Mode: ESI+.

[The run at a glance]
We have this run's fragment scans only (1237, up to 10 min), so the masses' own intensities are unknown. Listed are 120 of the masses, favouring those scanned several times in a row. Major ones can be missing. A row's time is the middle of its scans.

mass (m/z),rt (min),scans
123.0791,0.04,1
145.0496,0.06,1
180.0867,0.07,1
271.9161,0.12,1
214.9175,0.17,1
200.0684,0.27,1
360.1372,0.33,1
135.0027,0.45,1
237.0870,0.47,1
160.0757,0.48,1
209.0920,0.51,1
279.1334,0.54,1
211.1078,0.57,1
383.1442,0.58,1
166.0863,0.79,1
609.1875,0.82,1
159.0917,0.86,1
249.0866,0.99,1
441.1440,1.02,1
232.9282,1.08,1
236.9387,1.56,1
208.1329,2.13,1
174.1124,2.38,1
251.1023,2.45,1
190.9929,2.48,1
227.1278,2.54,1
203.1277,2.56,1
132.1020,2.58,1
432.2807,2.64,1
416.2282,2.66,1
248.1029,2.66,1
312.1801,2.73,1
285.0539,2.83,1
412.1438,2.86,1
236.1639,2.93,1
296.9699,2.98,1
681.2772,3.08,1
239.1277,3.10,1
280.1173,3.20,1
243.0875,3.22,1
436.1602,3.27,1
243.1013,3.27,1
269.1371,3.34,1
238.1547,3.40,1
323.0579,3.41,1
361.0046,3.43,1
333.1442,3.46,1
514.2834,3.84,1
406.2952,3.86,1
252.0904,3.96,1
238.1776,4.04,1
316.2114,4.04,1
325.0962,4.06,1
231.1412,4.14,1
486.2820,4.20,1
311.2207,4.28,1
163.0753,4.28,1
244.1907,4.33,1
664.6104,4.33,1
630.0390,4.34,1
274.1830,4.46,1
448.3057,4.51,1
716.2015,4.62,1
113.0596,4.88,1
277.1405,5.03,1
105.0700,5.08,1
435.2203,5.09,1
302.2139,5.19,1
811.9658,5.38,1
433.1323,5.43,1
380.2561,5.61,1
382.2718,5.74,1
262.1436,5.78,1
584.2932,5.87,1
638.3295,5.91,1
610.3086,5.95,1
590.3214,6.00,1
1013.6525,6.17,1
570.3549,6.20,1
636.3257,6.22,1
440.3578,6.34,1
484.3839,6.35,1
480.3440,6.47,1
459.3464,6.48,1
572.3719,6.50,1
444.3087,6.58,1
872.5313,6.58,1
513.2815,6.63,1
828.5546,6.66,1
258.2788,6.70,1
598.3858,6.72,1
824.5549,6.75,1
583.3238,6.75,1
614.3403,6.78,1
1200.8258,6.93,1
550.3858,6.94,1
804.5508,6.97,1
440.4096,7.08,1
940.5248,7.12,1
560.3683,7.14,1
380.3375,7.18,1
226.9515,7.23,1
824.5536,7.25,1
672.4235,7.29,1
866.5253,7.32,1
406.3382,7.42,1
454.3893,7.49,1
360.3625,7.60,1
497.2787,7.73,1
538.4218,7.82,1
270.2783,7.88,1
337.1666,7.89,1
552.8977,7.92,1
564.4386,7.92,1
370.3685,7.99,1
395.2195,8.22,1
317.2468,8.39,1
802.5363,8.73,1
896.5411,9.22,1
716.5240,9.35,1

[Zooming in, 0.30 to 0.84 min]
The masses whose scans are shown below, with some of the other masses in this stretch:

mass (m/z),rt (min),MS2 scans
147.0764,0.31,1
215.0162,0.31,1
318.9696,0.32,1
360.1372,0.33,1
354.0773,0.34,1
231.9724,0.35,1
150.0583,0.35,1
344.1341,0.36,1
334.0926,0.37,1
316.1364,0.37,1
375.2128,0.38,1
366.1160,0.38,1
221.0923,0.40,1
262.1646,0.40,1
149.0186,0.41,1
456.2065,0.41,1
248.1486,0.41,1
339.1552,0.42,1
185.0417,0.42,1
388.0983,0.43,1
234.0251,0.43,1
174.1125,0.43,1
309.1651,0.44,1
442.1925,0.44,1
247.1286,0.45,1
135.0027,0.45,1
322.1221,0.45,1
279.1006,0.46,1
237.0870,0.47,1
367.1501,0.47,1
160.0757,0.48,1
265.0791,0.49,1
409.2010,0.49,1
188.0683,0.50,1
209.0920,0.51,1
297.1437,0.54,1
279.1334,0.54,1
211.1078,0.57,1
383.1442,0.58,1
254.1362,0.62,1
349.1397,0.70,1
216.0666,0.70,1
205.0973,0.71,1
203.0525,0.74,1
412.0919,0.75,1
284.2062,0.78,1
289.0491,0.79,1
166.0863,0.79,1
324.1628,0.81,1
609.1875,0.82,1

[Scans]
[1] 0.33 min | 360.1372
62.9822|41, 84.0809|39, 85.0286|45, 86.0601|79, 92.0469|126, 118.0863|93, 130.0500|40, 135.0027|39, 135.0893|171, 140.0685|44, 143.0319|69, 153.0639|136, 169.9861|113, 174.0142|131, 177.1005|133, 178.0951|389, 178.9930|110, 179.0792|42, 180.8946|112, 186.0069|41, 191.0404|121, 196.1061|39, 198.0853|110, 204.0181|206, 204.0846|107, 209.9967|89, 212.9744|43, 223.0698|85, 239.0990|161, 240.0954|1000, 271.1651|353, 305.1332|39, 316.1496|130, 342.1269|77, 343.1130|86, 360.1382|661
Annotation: Mass differences fit C6H10O5 to 198.0853. Low-mass fragments fit 118.0863 C5H12NO2+, 86.0601 C4H8NO+.

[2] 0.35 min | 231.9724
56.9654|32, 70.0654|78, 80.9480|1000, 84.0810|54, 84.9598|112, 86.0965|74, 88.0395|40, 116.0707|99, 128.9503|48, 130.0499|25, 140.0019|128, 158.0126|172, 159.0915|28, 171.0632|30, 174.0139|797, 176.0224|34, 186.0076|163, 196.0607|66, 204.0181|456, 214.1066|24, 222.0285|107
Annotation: No confident match or formula.

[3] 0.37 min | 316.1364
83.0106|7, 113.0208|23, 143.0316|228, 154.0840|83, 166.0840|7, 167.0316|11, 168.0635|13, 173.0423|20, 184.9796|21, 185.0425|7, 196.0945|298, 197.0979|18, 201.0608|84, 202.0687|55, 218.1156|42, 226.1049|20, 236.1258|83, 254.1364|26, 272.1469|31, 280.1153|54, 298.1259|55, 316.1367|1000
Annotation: Likely formula C12H23NO7 ([M+Na]+, ion C12H23NNaO7+). Class: Carboxylic acids and derivatives.
Candidates for C12H23NO7 [M+Na]+, with the chance of each: 9% CC(C)CC(NC(C=O)C(O)C(O)C(O)CO)C(=O)O; 8% CCC(C)C(NC(C=O)C(O)C(O)C(O)CO)C(=O)O (in silico); 83% none of these
Assigned peaks: 316.1367: C12H23NNaO7+ precursor; 298.1259: C12H21NNaO6+; 272.1469: C11H23NNaO5+; 254.1364: C11H21NNaO4+; 236.1258: C11H19NNaO3+; 226.1049: C9H17NNaO4+; 202.0687: C6H13NNaO5+; 196.0945: C8H15NNaO3+; 173.0423: C5H10NaO5+; 168.0635: C6H11NNaO3+; 154.0840: C6H13NNaO2+; 143.0316: C4H8NaO4+; 113.0208: C3H6NaO3+

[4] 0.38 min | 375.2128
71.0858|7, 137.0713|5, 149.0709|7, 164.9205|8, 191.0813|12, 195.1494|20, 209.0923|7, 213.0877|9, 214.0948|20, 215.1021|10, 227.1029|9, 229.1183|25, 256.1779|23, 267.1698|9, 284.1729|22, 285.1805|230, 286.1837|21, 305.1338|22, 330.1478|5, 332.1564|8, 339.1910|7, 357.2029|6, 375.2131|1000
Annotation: Candidate ion formulas, none certain: C17H31N2O7+ 0.82. Top candidate: [M+H]+ of C17H30N2O7. Under C17H31N2O7+: assigned product ions: 305.1338 C12H21N2O7+, 285.1805 C14H25N2O4+, 229.1183 C10H17N2O4+, 215.1021 C9H15N2O4+, 195.1494 C11H19N2O+, 191.0813 C10H11N2O2+.

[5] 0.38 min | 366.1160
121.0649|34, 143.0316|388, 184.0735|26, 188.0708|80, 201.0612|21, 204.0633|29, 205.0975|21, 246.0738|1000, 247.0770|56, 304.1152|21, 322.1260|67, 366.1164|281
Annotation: Level 3: related to the [M+Na]+ ion of a known compound, O=CC(NC(Cc1ccccc1)C(=O)O)C(O)C(O)C(O)CO, with +O (+15.9949 Da). 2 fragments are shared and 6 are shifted. That gives C15H21NO8 ([M+Na]+). Most simply an extra oxygen (hydroxylated or oxidized form), position undetermined. Treat the relationship as a lead only.
Assigned peaks: 366.1164: C15H21NNaO8+ precursor; 322.1260: C14H21NNaO6+; 304.1152: C14H19NNaO5+; 246.0738: C11H13NNaO4+; 204.0633: C9H11NNaO3+; 188.0708: C11H10NO2+; 143.0316: C4H8NaO4+

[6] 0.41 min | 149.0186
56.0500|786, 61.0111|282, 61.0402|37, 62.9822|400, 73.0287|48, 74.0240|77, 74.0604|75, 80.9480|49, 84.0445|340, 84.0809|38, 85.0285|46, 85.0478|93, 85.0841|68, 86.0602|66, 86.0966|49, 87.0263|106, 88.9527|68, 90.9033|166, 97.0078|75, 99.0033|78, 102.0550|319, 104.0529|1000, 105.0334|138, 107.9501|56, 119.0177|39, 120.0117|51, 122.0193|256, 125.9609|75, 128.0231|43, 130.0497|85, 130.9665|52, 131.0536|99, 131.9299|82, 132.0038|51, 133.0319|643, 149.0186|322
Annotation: Low-mass fragments fit 74.0240 C2H4NO2+.

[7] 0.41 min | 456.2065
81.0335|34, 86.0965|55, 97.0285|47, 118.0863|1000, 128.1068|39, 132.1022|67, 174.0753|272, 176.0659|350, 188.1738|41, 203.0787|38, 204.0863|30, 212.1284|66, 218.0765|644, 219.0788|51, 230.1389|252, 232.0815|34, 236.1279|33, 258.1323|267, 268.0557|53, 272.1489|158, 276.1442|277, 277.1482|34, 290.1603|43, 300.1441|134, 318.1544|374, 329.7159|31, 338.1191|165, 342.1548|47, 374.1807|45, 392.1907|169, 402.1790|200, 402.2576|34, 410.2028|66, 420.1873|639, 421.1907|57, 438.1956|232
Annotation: Likely formula C18H33NO12 ([M+H]+, ion C18H34NO12+). This scan alone may not settle the call.
Candidates for C18H33NO12 [M+H]+, with the chance of each: 9% CC(C)CC(NCC1(O)OC(CO)C(OC2OC(CO)C(O)C(O)C2O)C1O)C(=O)O; 7% CC(C)CC(NCC1(O)OCC(O)C(OC2OC(CO)C(O)C(O)C2O)C1O)C(=O)O; 84% none of these
Assigned peaks: 438.1956: C18H32NO11+; 420.1873: C18H30NO10+; 410.2028: C17H32NO10+; 392.1907: C17H30NO9+; 374.1807: C17H28NO8+; 342.1548: C16H24NO7+; 318.1544: C14H24NO7+; 290.1603: C13H24NO6+; 276.1442: C12H22NO6+; 272.1489: C13H22NO5+; 230.1389: C11H20NO4+; 212.1284: C11H18NO3+; 174.0753: C7H12NO4+; 132.1022: C6H14NO2+; 118.0863: C5H12NO2+; 97.0285: C5H5O2+; 86.0965: C5H12N+

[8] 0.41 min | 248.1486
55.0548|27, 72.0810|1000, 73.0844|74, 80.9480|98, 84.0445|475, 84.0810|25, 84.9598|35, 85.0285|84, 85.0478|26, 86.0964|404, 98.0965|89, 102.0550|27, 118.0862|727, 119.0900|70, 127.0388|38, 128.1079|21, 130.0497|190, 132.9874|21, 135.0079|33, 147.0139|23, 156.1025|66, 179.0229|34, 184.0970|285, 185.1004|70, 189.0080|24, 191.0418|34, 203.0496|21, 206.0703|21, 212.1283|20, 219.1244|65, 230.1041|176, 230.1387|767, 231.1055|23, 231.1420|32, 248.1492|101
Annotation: Likely formula C11H21NO5 ([M+H]+, ion C11H22NO5+). Class: Carboxylic acids and derivatives.
Candidates for C11H21NO5 [M+H]+, with the chance of each: 11% CC(C)C(NC(=O)C(O)C(C)(C)CO)C(=O)O (in silico); 89% none of these
Assigned peaks: 248.1492: C11H22NO5+ precursor; 230.1387: C11H20NO4+; 184.0970: C9H14NO3+; 156.1025: C8H14NO2+; 130.0497: C5H8NO3+; 118.0862: C5H12NO2+; 98.0965: C6H12N+; 86.0964: C5H12N+; 85.0285: C4H5O2+; 84.0445: C4H6NO+; 72.0810: C4H10N+

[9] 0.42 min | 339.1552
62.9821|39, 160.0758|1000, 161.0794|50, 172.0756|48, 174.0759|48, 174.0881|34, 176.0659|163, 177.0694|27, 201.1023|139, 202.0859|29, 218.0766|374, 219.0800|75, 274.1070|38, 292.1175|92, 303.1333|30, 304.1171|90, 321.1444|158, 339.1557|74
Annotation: Likely formula C16H22N2O6 ([M+H]+, ion C16H23N2O6+).
Candidates for C16H22N2O6 [M+H]+, with the chance of each: 11% Oc1ccc2[nH]cc(CCNCC3(O)OCC(O)C(O)C3O)c2c1; 4% OCC1OC(O)C(NCCc2c[nH]c3ccc(O)cc23)C(O)C1O (in silico); 4% OCC1OC(NCCc2c[nH]c3ccc(O)cc23)C(O)C(O)C1O (in silico); 81% none of these
Assigned peaks: 339.1557: C16H23N2O6+ precursor; 321.1444: C16H21N2O5+; 304.1171: C16H18NO5+; 292.1175: C15H18NO5+; 201.1023: C12H13N2O+; 174.0759: C7H12NO4+; 172.0756: C11H10NO+; 160.0758: C10H10NO+

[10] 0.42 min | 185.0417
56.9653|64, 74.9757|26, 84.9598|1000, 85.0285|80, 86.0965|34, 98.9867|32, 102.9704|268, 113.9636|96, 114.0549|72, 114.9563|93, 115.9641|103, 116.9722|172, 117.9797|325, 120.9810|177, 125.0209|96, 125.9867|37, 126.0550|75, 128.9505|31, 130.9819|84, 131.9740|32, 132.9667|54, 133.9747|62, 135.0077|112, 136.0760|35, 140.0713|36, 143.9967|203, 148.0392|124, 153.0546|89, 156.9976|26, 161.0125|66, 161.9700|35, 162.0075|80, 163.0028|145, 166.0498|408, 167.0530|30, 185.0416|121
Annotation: The ion is C6H10NaO5+. Another ion of the same compound would help confirm this. Much of the strong signal is not assigned to this ion.

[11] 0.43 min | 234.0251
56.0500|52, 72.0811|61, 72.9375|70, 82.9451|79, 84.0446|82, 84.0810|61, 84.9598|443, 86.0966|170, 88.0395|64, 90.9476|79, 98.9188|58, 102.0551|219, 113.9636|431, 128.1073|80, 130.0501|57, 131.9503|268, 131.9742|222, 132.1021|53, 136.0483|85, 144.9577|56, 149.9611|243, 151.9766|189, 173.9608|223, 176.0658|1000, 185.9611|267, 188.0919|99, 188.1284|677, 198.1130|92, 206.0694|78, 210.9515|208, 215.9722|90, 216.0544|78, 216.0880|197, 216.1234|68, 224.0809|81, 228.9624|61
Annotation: Best ion formula, uncertain: C4H10N3NaO5P+. The call may need more than this one scan. Much of the strong signal is not assigned to this ion.

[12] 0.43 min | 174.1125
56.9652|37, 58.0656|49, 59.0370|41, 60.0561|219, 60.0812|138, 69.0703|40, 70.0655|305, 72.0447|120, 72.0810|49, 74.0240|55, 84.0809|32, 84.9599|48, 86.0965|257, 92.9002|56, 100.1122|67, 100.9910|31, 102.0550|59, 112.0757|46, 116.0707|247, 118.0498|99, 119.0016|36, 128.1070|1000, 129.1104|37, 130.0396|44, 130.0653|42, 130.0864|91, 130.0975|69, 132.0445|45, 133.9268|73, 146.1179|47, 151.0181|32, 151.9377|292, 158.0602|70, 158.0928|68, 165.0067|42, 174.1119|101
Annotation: [M+H]+ of C8H15NO3; best candidate, uncertain: CC(=O)CC(C)NC(C)C(=O)O. Class: Carboxylic acids and derivatives.
Candidates for C8H15NO3 [M+H]+, with the chance of each: 56% CC(=O)CC(C)NC(C)C(=O)O; 7% N-acetyl-l-leucine, CC(=O)NC(CC(C)C)C(=O)O; 37% none of these
Assigned peaks: 174.1119: C8H16NO3+ precursor; 146.1179: C7H16NO2+; 130.0864: C6H12NO2+; 128.1070: C7H14NO+; 118.0498: C4H8NO3+; 116.0707: C5H10NO2+; 112.0757: C6H10NO+; 102.0550: C4H8NO2+; 100.1122: C6H14N+; 86.0965: C5H12N+; 74.0240: C2H4NO2+; 72.0810: C4H10N+; 72.0447: C3H6NO+; 70.0655: C4H8N+; 60.0812: C3H10N+; 58.0656: C3H8N+

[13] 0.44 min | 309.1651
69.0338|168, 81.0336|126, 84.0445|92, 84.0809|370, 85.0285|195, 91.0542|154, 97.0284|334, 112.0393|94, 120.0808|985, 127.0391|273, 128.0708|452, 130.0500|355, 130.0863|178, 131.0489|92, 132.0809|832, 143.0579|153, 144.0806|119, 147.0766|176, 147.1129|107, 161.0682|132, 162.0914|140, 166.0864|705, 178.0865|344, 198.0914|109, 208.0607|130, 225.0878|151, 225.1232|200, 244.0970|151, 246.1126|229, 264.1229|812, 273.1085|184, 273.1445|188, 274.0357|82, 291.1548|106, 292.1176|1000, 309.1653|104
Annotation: Likely formula C12H24N2O7 ([M+H]+, ion C12H25N2O7+). This scan alone may not settle the call.
Candidates for C12H24N2O7 [M+H]+, with the chance of each: 28% fructosyl-lysine, NC(CCCCNCC(=O)C(O)C(O)C(O)CO)C(=O)O; 4% NCCCCC(NCC1(O)OC(CO)C(O)C1O)C(=O)O; 4% NCCCCC(NCC(=O)C(O)C(O)C(O)CO)C(=O)O; 64% none of these
Assigned peaks: 309.1653: C12H25N2O7+ precursor; 291.1548: C12H23N2O6+; 273.1445: C12H21N2O5+; 225.1232: C11H17N2O3+; 225.0878: C10H13N2O4+; 178.0865: C10H12NO2+; 166.0864: C9H12NO2+; 162.0914: C10H12NO+; 147.1129: C6H15N2O2+; 147.0766: C5H11N2O3+; 144.0806: C10H10N+; 132.0809: C9H10N+; 131.0489: C9H7O+; 130.0863: C6H12NO2+; 130.0500: C5H8NO3+; 128.0708: C6H10NO2+; 127.0391: C6H7O3+; 120.0808: C8H10N+; 112.0393: C5H6NO2+; 97.0284: C5H5O2+; 91.0542: C7H7+; 85.0285: C4H5O2+; 84.0809: C5H10N+; 84.0445: C4H6NO+; 81.0336: C5H5O+; 69.0338: C4H5O+

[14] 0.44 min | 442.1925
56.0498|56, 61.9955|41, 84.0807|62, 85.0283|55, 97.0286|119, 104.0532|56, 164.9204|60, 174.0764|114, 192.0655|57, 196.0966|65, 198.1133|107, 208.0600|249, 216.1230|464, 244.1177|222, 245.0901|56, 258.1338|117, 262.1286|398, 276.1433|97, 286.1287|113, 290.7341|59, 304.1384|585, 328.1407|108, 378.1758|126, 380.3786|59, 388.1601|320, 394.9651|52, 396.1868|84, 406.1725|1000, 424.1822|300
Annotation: Best ion formula, uncertain: C17H32NO12+.
Candidates for C17H31NO12 [M+H]+, with the chance of each: 4% CC(=O)NC1C(O)CC(O)(CC2(O)COC(CO)C(O)C2O)OC1C(O)C(O)CO; 4% CC(=O)NC1C(O)CC(O)(OCC2OC(C)C(O)C(O)C2O)OC1C(O)C(O)CO; 3% CC(=O)NC1C(O)C(C2OC(CO)C(O)C(O)C2O)C(C)(O)OC1C(O)C(O)CO; 89% none of these
Assigned peaks: 424.1822: C17H30NO11+; 406.1725: C17H28NO10+; 396.1868: C16H30NO10+; 388.1601: C17H26NO9+; 378.1758: C16H28NO9+; 328.1407: C15H22NO7+; 304.1384: C13H22NO7+; 276.1433: C12H22NO6+; 262.1286: C11H20NO6+; 258.1338: C12H20NO5+; 244.1177: C11H18NO5+; 216.1230: C10H18NO4+; 208.0600: C10H10NO4+; 198.1133: C10H16NO3+; 196.0966: C10H14NO3+; 192.0655: C10H10NO3+; 174.0764: C7H12NO4+; 97.0286: C5H5O2+; 85.0283: C4H5O2+; 84.0807: C5H10N+; 56.0498: C3H6N+

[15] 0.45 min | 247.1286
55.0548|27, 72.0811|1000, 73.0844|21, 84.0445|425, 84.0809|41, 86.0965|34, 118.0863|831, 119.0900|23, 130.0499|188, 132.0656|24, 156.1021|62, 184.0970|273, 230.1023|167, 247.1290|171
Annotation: [M+H]+ of C10H18N2O5, probably gamma-glutamylvaline, CC(C)C(NC(=O)CCC(N)C(=O)O)C(=O)O. Class: Carboxylic acids and derivatives.
Candidates for C10H18N2O5 [M+H]+, with the chance of each: 71% gamma-glutamylvaline, CC(C)C(NC(=O)CCC(N)C(=O)O)C(=O)O; 4% 2-amino-5-[[(1S)-1-carboxybutyl]amino]-5-oxopentanoic acid, CCCC(NC(=O)CCC(N)C(=O)O)C(=O)O; 25% none of these
Assigned peaks: 247.1290: C10H19N2O5+ precursor; 230.1023: C10H16NO5+; 184.0970: C9H14NO3+; 156.1021: C8H14NO2+; 130.0499: C5H8NO3+; 118.0863: C5H12NO2+; 84.0809: C5H10N+; 84.0445: C4H6NO+; 72.0811: C4H10N+ valine immonium

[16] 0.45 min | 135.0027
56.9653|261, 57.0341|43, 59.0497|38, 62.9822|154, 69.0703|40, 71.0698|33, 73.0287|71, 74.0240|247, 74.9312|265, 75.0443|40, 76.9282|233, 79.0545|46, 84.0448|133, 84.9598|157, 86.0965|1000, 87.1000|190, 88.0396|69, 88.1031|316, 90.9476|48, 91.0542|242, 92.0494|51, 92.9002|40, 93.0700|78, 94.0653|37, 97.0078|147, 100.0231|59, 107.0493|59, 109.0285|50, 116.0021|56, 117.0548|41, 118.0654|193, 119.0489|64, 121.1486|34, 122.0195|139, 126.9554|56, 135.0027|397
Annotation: Unknown.

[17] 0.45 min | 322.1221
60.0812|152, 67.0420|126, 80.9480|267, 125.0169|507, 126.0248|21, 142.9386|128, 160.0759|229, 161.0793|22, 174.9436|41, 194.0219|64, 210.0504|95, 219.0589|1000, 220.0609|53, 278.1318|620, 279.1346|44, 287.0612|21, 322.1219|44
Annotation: Candidate ion formulas, none certain: C15H20N3O3S+ 0.65. Top candidate: [M+H]+ of C15H19N3O3S. Under C15H20N3O3S+: assigned product ions: 278.1318 C14H20N3OS+, 219.0589 C11H11N2OS+, 160.0759 C10H10NO+, 125.0169 C5H5N2S+, 60.0812 C3H10N+. Mass differences fit CO2 to 278.1318.

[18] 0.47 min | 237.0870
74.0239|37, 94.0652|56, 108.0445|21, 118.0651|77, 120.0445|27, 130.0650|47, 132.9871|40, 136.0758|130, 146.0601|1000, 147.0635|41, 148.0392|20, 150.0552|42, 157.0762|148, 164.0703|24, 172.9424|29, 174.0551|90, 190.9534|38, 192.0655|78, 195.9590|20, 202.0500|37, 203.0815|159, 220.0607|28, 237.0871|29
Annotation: Likely formula C11H12N2O4 ([M+H]+, ion C11H13N2O4+).
Candidates for C11H12N2O4 [M+H]+, with the chance of each: 22% O=C(O)C1CC2(OO)c3ccccc3NC2N1; 11% NC(CC12OOC1Nc1ccccc12)C(=O)O; 8% Formylkynurenine, NC(CC(=O)c1ccccc1NC=O)C(=O)O; 7% O=C(O)C1CC2c3ccccc3N(O)C2(O)N1; 6% 2-amino-3-[(3S)-3-hydroperoxyindol-3-yl]propanoic acid, NC(CC1(OO)C=Nc2ccccc21)C(=O)O; 46% none of these
Assigned peaks: 237.0871: C11H13N2O4+ precursor; 192.0655: C10H10NO3+; 174.0551: C10H8NO2+; 157.0762: C10H9N2+; 150.0552: C8H8NO2+; 146.0601: C9H8NO+; 136.0758: C8H10NO+; 130.0650: C9H8N+; 118.0651: C8H8N+; 94.0652: C6H8N+

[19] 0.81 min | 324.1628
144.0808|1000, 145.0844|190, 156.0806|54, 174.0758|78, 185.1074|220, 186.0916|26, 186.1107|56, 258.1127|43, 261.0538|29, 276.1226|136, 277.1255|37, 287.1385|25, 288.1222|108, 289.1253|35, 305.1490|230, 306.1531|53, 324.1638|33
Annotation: Best ion formula, uncertain: C16H23N2O5+. What was isolated is the M+1 isotope of that ion.

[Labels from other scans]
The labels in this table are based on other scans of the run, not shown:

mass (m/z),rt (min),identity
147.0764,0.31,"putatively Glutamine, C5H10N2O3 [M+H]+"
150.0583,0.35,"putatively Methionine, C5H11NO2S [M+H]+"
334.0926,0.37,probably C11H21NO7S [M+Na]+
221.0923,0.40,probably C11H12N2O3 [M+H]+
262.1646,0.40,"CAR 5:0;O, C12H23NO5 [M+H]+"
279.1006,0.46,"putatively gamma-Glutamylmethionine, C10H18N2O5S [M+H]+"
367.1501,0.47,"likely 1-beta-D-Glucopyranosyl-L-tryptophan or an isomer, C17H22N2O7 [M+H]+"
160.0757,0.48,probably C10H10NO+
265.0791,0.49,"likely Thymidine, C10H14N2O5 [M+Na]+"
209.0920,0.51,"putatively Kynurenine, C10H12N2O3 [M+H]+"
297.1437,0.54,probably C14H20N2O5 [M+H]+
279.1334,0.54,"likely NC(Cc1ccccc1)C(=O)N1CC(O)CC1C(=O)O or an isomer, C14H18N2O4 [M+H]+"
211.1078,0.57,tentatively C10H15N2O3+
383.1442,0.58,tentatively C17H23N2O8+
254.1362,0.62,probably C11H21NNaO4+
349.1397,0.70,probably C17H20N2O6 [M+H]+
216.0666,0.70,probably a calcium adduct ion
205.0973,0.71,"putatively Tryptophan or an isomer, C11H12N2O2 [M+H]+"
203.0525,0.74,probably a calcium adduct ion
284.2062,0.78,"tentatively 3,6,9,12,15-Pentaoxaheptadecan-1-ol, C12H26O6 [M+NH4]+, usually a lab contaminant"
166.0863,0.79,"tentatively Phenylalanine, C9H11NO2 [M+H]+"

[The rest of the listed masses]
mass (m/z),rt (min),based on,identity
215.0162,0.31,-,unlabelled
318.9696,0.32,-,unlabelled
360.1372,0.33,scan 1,unlabelled
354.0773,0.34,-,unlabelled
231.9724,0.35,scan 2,unlabelled
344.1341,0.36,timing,probably [M+H]+ of the molecule that gives 366.1160 (C15H21NO8)
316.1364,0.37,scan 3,probably C12H23NO7 [M+Na]+
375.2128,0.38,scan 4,unlabelled
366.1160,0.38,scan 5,probably C15H21NO8 [M+Na]+
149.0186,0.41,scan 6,unlabelled
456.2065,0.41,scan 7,probably C18H33NO12 [M+H]+
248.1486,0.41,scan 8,probably C11H21NO5 [M+H]+
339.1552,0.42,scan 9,probably C16H22N2O6 [M+H]+
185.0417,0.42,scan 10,probably C6H10NaO5+ (the spectrum may be mixed)
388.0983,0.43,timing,probably [M+2Na-H]+ of the molecule that gives 366.1160 (C15H21NO8)
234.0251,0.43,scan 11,tentatively C4H10N3NaO5P+ (the spectrum may be mixed)
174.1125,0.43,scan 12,"tentatively CC(=O)CC(C)NC(C)C(=O)O, C8H15NO3 [M+H]+"
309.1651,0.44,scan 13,probably C12H24N2O7 [M+H]+
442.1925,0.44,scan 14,tentatively C17H32NO12+
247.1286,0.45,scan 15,"likely gamma-glutamylvaline, C10H18N2O5 [M+H]+"
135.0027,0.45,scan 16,unlabelled
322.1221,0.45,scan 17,unlabelled
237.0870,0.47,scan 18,probably C11H12N2O4 [M+H]+
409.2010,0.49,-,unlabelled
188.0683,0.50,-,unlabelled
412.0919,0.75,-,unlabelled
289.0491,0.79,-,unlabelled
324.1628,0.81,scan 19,perhaps an isotope peak of C16H23N2O5+
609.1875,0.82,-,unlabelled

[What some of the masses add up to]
- At 0.38 min, 3 masses probably come from one molecule, C15H21NO8: 366.1160 [M+Na]+, 344.1341 [M+H]+ and 388.0983 [M+2Na-H]+.